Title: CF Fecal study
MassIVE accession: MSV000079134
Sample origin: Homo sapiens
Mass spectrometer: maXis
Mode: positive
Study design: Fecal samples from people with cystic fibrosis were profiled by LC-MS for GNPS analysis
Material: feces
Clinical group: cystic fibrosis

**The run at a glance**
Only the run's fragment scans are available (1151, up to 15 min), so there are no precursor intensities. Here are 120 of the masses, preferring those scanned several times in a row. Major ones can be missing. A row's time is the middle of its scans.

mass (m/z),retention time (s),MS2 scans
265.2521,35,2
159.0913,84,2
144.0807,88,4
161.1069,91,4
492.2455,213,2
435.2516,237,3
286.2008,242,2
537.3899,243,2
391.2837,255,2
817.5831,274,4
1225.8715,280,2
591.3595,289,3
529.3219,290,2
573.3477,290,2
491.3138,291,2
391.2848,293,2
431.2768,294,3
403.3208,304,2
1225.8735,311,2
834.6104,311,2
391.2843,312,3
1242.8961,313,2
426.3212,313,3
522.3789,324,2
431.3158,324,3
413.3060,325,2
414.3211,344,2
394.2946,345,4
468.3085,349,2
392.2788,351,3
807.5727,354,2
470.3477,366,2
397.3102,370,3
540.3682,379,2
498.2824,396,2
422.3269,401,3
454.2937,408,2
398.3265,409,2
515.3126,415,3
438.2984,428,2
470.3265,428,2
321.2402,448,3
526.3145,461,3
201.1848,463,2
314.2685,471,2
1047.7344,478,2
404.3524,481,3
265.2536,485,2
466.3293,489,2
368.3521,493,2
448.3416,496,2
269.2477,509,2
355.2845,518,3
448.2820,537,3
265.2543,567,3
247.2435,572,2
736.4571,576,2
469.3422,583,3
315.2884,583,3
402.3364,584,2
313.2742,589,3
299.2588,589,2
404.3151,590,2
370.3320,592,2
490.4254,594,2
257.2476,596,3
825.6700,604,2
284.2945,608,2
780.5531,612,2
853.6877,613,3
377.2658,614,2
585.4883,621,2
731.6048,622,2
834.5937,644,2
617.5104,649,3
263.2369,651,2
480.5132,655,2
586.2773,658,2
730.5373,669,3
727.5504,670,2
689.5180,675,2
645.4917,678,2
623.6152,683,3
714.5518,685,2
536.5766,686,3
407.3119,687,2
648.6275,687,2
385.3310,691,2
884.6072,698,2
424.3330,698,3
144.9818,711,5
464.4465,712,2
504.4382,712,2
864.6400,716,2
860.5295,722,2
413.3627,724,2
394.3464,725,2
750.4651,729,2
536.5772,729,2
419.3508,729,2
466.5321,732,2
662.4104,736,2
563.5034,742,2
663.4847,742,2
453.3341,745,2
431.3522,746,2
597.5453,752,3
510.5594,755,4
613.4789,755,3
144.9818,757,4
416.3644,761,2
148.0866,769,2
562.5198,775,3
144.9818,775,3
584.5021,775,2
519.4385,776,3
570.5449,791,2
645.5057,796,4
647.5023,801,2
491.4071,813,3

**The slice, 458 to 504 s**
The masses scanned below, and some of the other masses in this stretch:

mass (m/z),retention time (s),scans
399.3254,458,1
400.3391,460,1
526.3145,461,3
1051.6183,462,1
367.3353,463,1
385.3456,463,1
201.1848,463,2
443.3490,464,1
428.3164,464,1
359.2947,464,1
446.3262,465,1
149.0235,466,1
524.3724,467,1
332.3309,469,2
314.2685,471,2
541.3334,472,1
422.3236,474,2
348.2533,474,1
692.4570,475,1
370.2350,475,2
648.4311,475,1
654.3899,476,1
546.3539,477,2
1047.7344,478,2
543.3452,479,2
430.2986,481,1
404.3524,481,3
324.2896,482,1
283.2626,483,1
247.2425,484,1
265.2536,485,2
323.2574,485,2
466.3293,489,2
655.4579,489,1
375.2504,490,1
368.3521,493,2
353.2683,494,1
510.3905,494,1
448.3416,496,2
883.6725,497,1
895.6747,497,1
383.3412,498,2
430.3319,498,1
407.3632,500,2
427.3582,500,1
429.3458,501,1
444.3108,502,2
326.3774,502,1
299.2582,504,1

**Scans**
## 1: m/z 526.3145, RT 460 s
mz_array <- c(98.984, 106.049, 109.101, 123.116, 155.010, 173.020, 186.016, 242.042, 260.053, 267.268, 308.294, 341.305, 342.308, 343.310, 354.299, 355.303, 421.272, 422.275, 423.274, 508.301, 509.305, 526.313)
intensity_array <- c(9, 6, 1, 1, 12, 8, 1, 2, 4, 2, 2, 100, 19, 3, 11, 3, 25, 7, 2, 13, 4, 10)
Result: Composition C24H49NO9P+; not identified further. Confidence 1.00. Likely class: Glycerophospholipids.
Assigned peaks:
  m/z 98.984 H4O4P+
  m/z 106.049 C3H8NO3+
  m/z 155.010 C3H8O5P+
  m/z 173.020 C3H10O6P+
  m/z 341.305 C21H41O3+
  m/z 354.299 C21H40NO3+
  m/z 421.272 C21H42O6P+
  m/z 508.301 C24H47NO8P+ loss of H2O
  m/z 526.313 C24H49NO9P+ precursor

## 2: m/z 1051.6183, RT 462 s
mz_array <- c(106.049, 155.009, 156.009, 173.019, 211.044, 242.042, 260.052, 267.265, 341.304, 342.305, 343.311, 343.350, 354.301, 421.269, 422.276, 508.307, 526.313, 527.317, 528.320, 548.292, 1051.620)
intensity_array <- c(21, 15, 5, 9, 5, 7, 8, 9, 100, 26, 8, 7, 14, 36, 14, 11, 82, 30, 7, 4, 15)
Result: Composition C48H97N2O18P2+; not identified further. Confidence 0.95. Likely class: Glycerophospholipids.
Assigned peaks:
  m/z 106.049 C3H8NO3+
  m/z 155.009 C5H3N2O4+
  m/z 173.019 C5H5N2O5+
  m/z 211.044 C6H11O8+
  m/z 242.042 C6H13NO7P+
  m/z 260.052 C6H15NO8P+
  m/z 341.304 C21H41O3+
  m/z 354.301 C21H40NO3+
  m/z 422.276 C20H40NO8+
  m/z 1051.620 C48H97N2O18P2+ precursor

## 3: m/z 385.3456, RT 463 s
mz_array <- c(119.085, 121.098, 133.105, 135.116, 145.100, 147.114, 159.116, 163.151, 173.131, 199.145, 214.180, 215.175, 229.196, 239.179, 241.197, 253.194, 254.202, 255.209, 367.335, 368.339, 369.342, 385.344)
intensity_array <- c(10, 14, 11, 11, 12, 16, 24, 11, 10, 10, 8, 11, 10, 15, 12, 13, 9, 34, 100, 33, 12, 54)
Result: Composition C27H45O+; not identified further.

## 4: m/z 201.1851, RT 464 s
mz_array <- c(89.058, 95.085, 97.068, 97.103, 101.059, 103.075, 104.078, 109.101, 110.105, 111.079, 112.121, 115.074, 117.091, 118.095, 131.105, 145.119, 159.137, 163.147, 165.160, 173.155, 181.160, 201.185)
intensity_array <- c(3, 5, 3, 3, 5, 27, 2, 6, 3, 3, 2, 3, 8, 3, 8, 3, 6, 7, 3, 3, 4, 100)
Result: Ion C12H25O2+, likely [M+H]+ of C12H24O2; structure open. Confidence 0.93. Likely class: Fatty Acyls. A better scan would help confirm this.
Candidates for C12H24O2 [M+H]+, with the chance of each:
  0.32 Dodecanoic acid, CCCCCCCCCCCC(=O)O
  0.68 not listed
Assigned peaks:
  m/z 95.085 C7H11+
  m/z 101.059 C5H9O2+
  m/z 103.075 C5H11O2+ loss of C7H14
  m/z 109.101 C8H13+
  m/z 115.074 C6H11O2+ loss of C6H14
  m/z 117.091 C6H13O2+ loss of C6H12
  m/z 201.185 C12H25O2+ precursor

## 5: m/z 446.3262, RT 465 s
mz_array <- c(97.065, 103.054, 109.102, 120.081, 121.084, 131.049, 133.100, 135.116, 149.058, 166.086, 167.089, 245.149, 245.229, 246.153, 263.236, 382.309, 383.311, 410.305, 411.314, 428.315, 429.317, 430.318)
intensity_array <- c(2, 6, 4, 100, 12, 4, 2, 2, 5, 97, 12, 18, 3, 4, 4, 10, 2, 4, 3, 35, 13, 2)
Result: The ion is best explained as C27H44NO4+.
Assigned peaks:
  m/z 103.054 C8H7+
  m/z 109.102 C8H13+
  m/z 120.081 C8H10N+
  m/z 131.049 C9H7O+
  m/z 166.086 C9H12NO2+
  m/z 263.236 C18H31O+
  m/z 382.309 C26H40NO+ loss of CH2O2 + H2O
  m/z 428.315 C27H42NO3+ loss of H2O

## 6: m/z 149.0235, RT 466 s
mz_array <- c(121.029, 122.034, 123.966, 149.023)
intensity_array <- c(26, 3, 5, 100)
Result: Composition C8H5O3+; not identified further. Confidence 0.94.
Assigned peaks:
  m/z 121.029 C7H5O2+ loss of CO
  m/z 149.023 C8H5O3+ precursor

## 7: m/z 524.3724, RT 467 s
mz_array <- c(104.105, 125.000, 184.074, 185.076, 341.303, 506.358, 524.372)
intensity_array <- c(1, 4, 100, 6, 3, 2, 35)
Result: Composition C26H55NO7P+; not identified further. Confidence 1.00. Likely class: Glycerophospholipids.
Assigned peaks:
  m/z 125.000 C2H6O4P+
  m/z 184.074 C5H15NO4P+
  m/z 524.372 C26H55NO7P+ precursor

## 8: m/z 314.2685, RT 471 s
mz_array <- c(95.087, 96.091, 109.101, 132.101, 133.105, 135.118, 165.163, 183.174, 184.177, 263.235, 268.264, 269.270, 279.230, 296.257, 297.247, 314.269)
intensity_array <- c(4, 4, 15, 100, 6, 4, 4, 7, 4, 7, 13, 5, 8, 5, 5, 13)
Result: Ion C18H36NO3+, likely [M+H]+ of C18H35NO3; structure open. Confidence 0.95. Likely class: Carboxylic acids and derivatives.
Candidates for C18H35NO3 [M+H]+, with the chance of each:
  0.06 2-(dodecanoylamino)-3-methylpentanoic acid, CCCCCCCCCCCC(=O)NC(C(=O)O)C(C)CC
  0.05 2-(dodecanoylamino)-4-methylpentanoic acid, CCCCCCCCCCCC(=O)NC(CC(C)C)C(=O)O
  0.89 not listed
Assigned peaks:
  m/z 109.101 C8H13+
  m/z 132.101 C6H14NO2+
  m/z 183.174 C12H23O+
  m/z 268.264 C17H34NO+ loss of CH2O2
  m/z 296.257 C18H34NO2+ loss of H2O
  m/z 314.269 C18H36NO3+ precursor

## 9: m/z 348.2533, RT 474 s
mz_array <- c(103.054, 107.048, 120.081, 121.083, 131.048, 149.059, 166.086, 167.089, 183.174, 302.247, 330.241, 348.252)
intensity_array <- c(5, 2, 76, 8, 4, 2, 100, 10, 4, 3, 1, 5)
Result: Level 2: N-Dodecanoylphenylalanine | C21H33NO3 | [M+H]+ | CCCCCCCCCCCC(=O)NC(Cc1ccccc1)C(=O)O The spectrum does not place double bonds or branches.
Assigned peaks:
  m/z 103.054 C8H7+
  m/z 120.081 C8H10N+
  m/z 131.048 C9H7O+
  m/z 149.059 C9H9O2+
  m/z 166.086 C9H12NO2+
  m/z 183.174 C12H23O+
  m/z 302.247 C20H32NO+ loss of CH2O2
  m/z 348.252 C21H34NO3+ precursor

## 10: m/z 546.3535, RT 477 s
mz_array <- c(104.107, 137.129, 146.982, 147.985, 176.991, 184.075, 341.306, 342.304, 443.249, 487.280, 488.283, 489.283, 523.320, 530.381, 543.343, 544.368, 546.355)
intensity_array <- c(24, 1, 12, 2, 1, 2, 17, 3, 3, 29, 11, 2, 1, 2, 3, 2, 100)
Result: C26H54NO7P, seen as [M+Na]+: LPC 18:0. The spectrum gives chain length, not branching or attachment site. Belongs to lysophosphatidylcholine.
Assigned peaks:
  m/z 104.107 C5H14NO+
  m/z 146.982 C2H5NaO4P+
  m/z 176.991 C3H7NaO5P+
  m/z 184.075 C12H10NO+
  m/z 341.306 C21H41O3+
  m/z 487.280 C23H45NaO7P+ loss of C3H9N
  m/z 546.355 C26H54NNaO7P+ precursor

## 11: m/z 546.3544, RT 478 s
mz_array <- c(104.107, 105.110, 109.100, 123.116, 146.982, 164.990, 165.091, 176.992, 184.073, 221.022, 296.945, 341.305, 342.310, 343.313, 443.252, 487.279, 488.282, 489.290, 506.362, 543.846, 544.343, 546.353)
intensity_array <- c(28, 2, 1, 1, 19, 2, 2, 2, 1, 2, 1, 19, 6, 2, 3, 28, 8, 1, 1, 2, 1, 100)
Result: Level 3: C26H54NO7P | [M+Na]+ | LPC 18:0 or isomer. Branching and the place of the chain on the backbone are not determined. Class: lysophosphatidylcholine.
Assigned peaks:
  m/z 104.107 C5H14NO+
  m/z 146.982 C2H5NaO4P+
  m/z 176.992 C3H7NaO5P+
  m/z 341.305 C21H41O3+
  m/z 443.252 C21H41NaO6P+
  m/z 487.279 C23H45NaO7P+ loss of C3H9N
  m/z 546.353 C26H54NNaO7P+ precursor

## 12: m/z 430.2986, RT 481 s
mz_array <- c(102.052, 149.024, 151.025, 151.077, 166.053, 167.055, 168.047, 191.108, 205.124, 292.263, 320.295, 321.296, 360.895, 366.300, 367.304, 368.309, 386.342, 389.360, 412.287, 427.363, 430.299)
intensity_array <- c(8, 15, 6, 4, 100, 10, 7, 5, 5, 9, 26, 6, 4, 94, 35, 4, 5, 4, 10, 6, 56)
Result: Ion C23H44NO4S+, likely [M+H]+ of C23H43NO4S; structure open. Confidence 0.96. Likely class: Carboxylic acids and derivatives.
Assigned peaks:
  m/z 166.053 C5H12NO3S+
  m/z 168.047 C8H10NOS+
  m/z 292.263 C19H34NO+
  m/z 320.295 C21H38NO+
  m/z 366.300 C22H40NO3+ loss of CH4OS
  m/z 412.287 C23H42NO3S+ loss of H2O
  m/z 430.299 C23H44NO4S+ precursor

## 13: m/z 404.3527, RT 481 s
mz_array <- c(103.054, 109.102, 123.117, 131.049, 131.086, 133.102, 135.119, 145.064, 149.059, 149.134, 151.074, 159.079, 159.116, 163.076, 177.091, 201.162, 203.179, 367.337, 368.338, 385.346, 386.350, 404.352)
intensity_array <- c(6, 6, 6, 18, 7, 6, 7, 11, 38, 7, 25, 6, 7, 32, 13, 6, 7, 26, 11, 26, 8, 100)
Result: Composition C26H46NO2+; not identified further. Confidence 0.91.
Assigned peaks:
  m/z 103.054 C8H7+
  m/z 123.117 C9H15+
  m/z 131.049 C9H7O+
  m/z 131.086 C10H11+
  m/z 133.102 C10H13+
  m/z 145.064 C10H9O+
  m/z 149.059 C9H9O2+
  m/z 159.079 C11H11O+
  m/z 159.116 C12H15+
  m/z 163.076 C10H11O2+
  m/z 177.091 C11H13O2+
  m/z 203.179 C15H23+
  m/z 404.352 C26H46NO2+ precursor

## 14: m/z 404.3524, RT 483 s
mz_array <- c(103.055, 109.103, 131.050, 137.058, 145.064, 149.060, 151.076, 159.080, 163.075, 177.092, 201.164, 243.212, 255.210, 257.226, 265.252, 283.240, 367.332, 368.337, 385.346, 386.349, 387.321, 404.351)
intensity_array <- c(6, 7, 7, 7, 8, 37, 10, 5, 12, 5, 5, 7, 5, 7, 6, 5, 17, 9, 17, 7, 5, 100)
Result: Composition C26H46NO2+; not identified further. Confidence 0.91.
Assigned peaks:
  m/z 103.055 C8H7+
  m/z 131.050 C9H7O+
  m/z 145.064 C10H9O+
  m/z 149.060 C9H9O2+
  m/z 159.080 C11H11O+
  m/z 163.075 C10H11O2+
  m/z 177.092 C11H13O2+
  m/z 201.164 C15H21+
  m/z 243.212 C18H27+
  m/z 257.226 C19H29+
  m/z 265.252 C18H33O+
  m/z 404.351 C26H46NO2+ precursor

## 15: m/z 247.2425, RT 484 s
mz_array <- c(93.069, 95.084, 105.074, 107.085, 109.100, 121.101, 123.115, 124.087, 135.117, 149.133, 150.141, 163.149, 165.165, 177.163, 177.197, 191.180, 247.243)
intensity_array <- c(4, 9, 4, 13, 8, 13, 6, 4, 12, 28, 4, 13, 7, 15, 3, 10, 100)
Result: Composition C18H31+; not identified further. Confidence 0.98.
Assigned peaks:
  m/z 107.085 C8H11+
  m/z 109.100 C8H13+
  m/z 121.101 C9H13+
  m/z 135.117 C10H15+
  m/z 149.133 C11H17+ loss of C7H14
  m/z 177.163 C13H21+ loss of C5H10
  m/z 191.180 C14H23+ loss of C4H8
  m/z 247.243 C18H31+ precursor

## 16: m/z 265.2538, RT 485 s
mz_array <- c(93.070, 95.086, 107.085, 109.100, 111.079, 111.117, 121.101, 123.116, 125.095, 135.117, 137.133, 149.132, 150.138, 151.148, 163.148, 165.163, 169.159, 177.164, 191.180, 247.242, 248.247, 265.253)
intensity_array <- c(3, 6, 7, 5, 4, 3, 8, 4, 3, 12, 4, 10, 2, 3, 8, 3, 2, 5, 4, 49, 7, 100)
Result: Composition C18H33O+; not identified further. Confidence 1.00. Likely class: Fatty Acyls.
Assigned peaks:
  m/z 93.070 C7H9+
  m/z 95.086 C7H11+
  m/z 107.085 C8H11+
  m/z 109.100 C8H13+
  m/z 111.117 C8H15+
  m/z 121.101 C9H13+
  m/z 123.116 C9H15+
  m/z 135.117 C10H15+
  m/z 137.133 C10H17+
  m/z 149.132 C11H17+
  m/z 151.148 C11H19+
  m/z 163.148 C12H19+
  m/z 165.163 C12H21+
  m/z 169.159 C11H21O+ loss of C7H12
  m/z 177.164 C13H21+ loss of C5H12O
  m/z 191.180 C14H23+ loss of C4H10O
  m/z 247.242 C18H31+ loss of H2O
  m/z 265.253 C18H33O+ precursor

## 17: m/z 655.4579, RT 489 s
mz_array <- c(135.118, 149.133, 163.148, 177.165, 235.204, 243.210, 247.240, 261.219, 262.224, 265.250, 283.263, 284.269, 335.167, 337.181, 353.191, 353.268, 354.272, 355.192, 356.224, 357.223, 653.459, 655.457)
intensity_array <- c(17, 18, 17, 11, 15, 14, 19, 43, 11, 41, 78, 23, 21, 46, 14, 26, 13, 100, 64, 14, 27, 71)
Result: Fragments with one fitting formula: 163.148 C12H19+, 149.133 C11H17+. Formula: undetermined. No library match.

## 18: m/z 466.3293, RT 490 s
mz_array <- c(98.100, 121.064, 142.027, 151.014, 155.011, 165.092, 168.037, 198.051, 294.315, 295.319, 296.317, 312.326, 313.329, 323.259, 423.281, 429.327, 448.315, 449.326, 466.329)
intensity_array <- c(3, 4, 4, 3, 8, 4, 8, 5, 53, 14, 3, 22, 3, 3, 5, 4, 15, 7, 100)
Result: Ion C23H49NO6P+, likely [M+H]+ of C23H48NO6P; structure open. Confidence 0.94. Likely class: Glycerophospholipids.
Candidates for C23H48NO6P [M+H]+, with the chance of each:
  0.09 CCCCCCCCC=CCCCCCCCCNCCOP(=O)(O)OCC(O)CO (in silico)
  0.91 not listed
Assigned peaks:
  m/z 121.064 C8H9O+
  m/z 142.027 C2H9NO4P+
  m/z 155.011 C3H8O5P+
  m/z 294.315 C20H40N+
  m/z 312.326 C20H42NO+
  m/z 466.329 C23H49NO6P+ precursor

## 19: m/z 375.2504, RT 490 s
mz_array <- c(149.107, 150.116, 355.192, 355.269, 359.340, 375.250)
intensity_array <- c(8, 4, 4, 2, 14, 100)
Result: Best ion formula, uncertain: C21H36NaO4+. A better scan would help confirm this.

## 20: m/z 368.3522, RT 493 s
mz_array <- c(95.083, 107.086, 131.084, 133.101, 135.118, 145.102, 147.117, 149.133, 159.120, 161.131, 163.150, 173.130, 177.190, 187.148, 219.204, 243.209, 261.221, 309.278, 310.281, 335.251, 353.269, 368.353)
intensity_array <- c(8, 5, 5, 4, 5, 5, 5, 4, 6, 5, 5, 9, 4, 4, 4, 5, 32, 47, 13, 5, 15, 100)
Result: A weak lead: FA 18:1 ester of choline, C23H46NO2, [M]+.

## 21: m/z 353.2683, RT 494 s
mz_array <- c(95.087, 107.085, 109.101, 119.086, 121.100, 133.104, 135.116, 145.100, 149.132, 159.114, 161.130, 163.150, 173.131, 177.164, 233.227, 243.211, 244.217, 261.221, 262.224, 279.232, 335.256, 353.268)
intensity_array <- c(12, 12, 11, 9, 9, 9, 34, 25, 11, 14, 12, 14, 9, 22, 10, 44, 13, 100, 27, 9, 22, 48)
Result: Composition C21H37O4+; not identified further. Confidence 1.00. Likely class: Fatty Acyls.
Assigned peaks:
  m/z 107.085 C8H11+
  m/z 109.101 C8H13+
  m/z 119.086 C9H11+
  m/z 121.100 C9H13+
  m/z 135.116 C10H15+
  m/z 145.100 C11H13+
  m/z 149.132 C11H17+
  m/z 177.164 C13H21+
  m/z 233.227 C17H29+
  m/z 243.211 C18H27+
  m/z 261.221 C18H29O+ loss of C3H8O3
  m/z 279.232 C18H31O2+ loss of C3H6O2
  m/z 335.256 C21H35O3+ loss of H2O
  m/z 353.268 C21H37O4+ precursor

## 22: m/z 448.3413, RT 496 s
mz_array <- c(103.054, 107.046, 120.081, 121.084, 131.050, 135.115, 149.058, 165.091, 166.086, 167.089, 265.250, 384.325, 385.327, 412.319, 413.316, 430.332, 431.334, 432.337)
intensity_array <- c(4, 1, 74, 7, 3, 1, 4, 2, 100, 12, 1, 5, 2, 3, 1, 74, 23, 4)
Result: Composition C27H46NO4+; not identified further. Confidence 1.00. Likely class: Carboxylic acids and derivatives.
Assigned peaks:
  m/z 120.081 C8H10N+
  m/z 166.086 C9H12NO2+
  m/z 384.325 C26H42NO+ loss of CH2O2 + H2O
  m/z 430.332 C27H44NO3+ loss of H2O

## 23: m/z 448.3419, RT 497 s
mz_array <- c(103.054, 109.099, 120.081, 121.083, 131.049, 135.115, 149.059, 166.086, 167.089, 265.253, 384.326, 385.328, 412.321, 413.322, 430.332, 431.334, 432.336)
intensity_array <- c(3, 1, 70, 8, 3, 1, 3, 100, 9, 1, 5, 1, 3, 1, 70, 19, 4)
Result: Composition C27H46NO4+; not identified further. Confidence 1.00. Likely class: Carboxylic acids and derivatives.
Assigned peaks:
  m/z 120.081 C8H10N+
  m/z 166.086 C9H12NO2+
  m/z 384.326 C26H42NO+ loss of CH2O2 + H2O
  m/z 430.332 C27H44NO3+ loss of H2O

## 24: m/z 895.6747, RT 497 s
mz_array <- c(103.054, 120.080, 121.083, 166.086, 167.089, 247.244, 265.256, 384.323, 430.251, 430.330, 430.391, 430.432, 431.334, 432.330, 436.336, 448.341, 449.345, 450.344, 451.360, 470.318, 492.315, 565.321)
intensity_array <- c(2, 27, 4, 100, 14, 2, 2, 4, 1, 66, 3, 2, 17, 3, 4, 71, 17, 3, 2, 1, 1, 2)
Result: Composition C54H91N2O8+; not identified further. Confidence 0.96. Likely class: Carboxylic acids and derivatives.
Assigned peaks:
  m/z 120.080 C8H10N+
  m/z 166.086 C9H12NO2+
  m/z 430.330 C27H44NO3+
  m/z 448.341 C27H46NO4+

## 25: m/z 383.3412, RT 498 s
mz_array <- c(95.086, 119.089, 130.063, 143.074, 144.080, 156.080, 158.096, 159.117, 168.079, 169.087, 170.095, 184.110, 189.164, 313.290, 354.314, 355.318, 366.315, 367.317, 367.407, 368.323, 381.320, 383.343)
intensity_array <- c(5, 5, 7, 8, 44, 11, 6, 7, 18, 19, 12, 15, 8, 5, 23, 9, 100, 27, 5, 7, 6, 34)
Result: Ion C26H43N2+, likely [M+H]+ of C26H42N2; structure open. Confidence 0.73.
Candidates for C26H42N2 [M+H]+, with the chance of each:
  0.50 1-pentadecyl-2,3,4,9-tetrahydro-1H-pyrido[3,4-b]indole, CCCCCCCCCCCCCCCC1NCCc2c1[nH]c1ccccc21
  0.50 not listed
Assigned peaks:
  m/z 95.086 C7H11+
  m/z 144.080 C10H10N+
  m/z 156.080 C11H10N+
  m/z 158.096 C11H12N+
  m/z 159.117 C12H15+
  m/z 189.164 C14H21+
  m/z 313.290 C23H37+ loss of C3H6N2
  m/z 354.314 C25H40N+ loss of CH3N
  m/z 366.315 C26H40N+ loss of NH3
  m/z 383.343 C26H43N2+ precursor

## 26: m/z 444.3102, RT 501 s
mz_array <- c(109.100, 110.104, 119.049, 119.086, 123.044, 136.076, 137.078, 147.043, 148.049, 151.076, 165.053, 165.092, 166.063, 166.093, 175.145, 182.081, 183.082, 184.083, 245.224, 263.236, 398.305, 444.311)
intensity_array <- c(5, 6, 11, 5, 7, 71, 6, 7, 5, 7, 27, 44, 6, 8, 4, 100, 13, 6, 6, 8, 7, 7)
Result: Level 3: C27H41NO4 | [M+H]+ | FA 18:2 amide of tyrosine or isomer. Belongs to N-acyl amide.
Assigned peaks:
  m/z 119.049 C8H7O+
  m/z 119.086 C9H11+
  m/z 123.044 C7H7O2+
  m/z 136.076 C8H10NO+
  m/z 147.043 C9H7O2+
  m/z 182.081 C9H12NO3+
  m/z 263.236 C18H31O+
  m/z 444.311 C27H42NO4+ precursor

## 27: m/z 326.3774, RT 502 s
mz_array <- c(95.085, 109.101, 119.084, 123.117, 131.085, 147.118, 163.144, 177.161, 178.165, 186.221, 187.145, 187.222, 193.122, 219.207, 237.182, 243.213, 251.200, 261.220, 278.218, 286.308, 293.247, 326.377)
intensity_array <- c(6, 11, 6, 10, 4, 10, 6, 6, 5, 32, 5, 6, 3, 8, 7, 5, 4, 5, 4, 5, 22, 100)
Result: Tentatively Didecyl-dimethylammonium, CCCCCCCCCC[N+](C)(C)CCCCCCCCCC or a related isomer (C22H48N, [M]+).

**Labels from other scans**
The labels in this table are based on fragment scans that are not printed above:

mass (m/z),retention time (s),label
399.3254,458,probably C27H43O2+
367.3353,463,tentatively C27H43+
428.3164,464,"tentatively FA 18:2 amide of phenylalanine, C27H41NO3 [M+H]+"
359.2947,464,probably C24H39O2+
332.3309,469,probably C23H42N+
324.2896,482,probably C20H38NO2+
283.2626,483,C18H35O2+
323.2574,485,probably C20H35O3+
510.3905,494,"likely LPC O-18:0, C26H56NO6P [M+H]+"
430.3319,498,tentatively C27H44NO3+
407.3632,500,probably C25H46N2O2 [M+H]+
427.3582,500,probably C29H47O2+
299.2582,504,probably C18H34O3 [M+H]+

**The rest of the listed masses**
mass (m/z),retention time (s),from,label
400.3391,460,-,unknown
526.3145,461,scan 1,C24H49NO9P+
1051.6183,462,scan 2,C48H97N2O18P2+
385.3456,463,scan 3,probably C27H45O+
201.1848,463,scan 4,probably C12H24O2 [M+H]+
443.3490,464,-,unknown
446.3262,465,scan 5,C27H44NO4+
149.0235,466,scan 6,C8H5O3+
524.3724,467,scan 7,C26H55NO7P+
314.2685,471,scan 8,probably C18H35NO3 [M+H]+
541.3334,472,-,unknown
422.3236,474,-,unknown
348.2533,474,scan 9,"putatively N-Dodecanoylphenylalanine or an isomer, C21H33NO3 [M+H]+"
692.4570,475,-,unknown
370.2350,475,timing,probably [M+Na]+ of the molecule that gives 348.2533 (putatively N-Dodecanoylphenylalanine or an isomer)
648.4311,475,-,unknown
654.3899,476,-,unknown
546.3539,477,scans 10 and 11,"putatively LPC 18:0, C26H54NO7P [M+Na]+"
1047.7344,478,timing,probably [2M+H]+ of the molecule that gives 546.3539 (putatively LPC 18:0)
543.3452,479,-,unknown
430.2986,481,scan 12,probably C23H43NO4S [M+H]+
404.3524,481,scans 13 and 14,C26H46NO2+
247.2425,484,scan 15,C18H31+
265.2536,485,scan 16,C18H33O+
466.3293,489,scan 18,probably C23H48NO6P [M+H]+
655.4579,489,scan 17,unknown
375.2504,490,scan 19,tentatively C21H36NaO4+
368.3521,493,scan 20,"tentatively FA 18:1 ester of choline, C23H46NO2 [M]+"
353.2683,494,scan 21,C21H37O4+
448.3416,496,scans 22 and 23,C27H46NO4+
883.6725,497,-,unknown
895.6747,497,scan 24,C54H91N2O8+
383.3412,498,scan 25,probably C26H42N2 [M+H]+
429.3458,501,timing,probably [M+Na]+ of the molecule that gives 407.3632 (C25H46N2O2)
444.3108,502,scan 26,"tentatively FA 18:2 amide of tyrosine or an isomer, C27H41NO4 [M+H]+"
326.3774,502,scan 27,"tentatively Didecyl-dimethylammonium or an isomer, C22H48N [M]+, usually a lab contaminant"

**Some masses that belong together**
- At 474 s, 2 masses probably come from one molecule, putatively N-Dodecanoylphenylalanine or an isomer (C21H33NO3): 348.2533 [M+H]+ and 370.2350 [M+Na]+.
- At 477 s, 2 masses probably come from one molecule, putatively LPC 18:0 (C26H54NO7P): 546.3539 [M+Na]+ and 1047.7344 [2M+H]+.
- At 500 s, 2 masses probably come from one molecule, C25H46N2O2: 407.3632 [M+H]+ and 429.3458 [M+Na]+.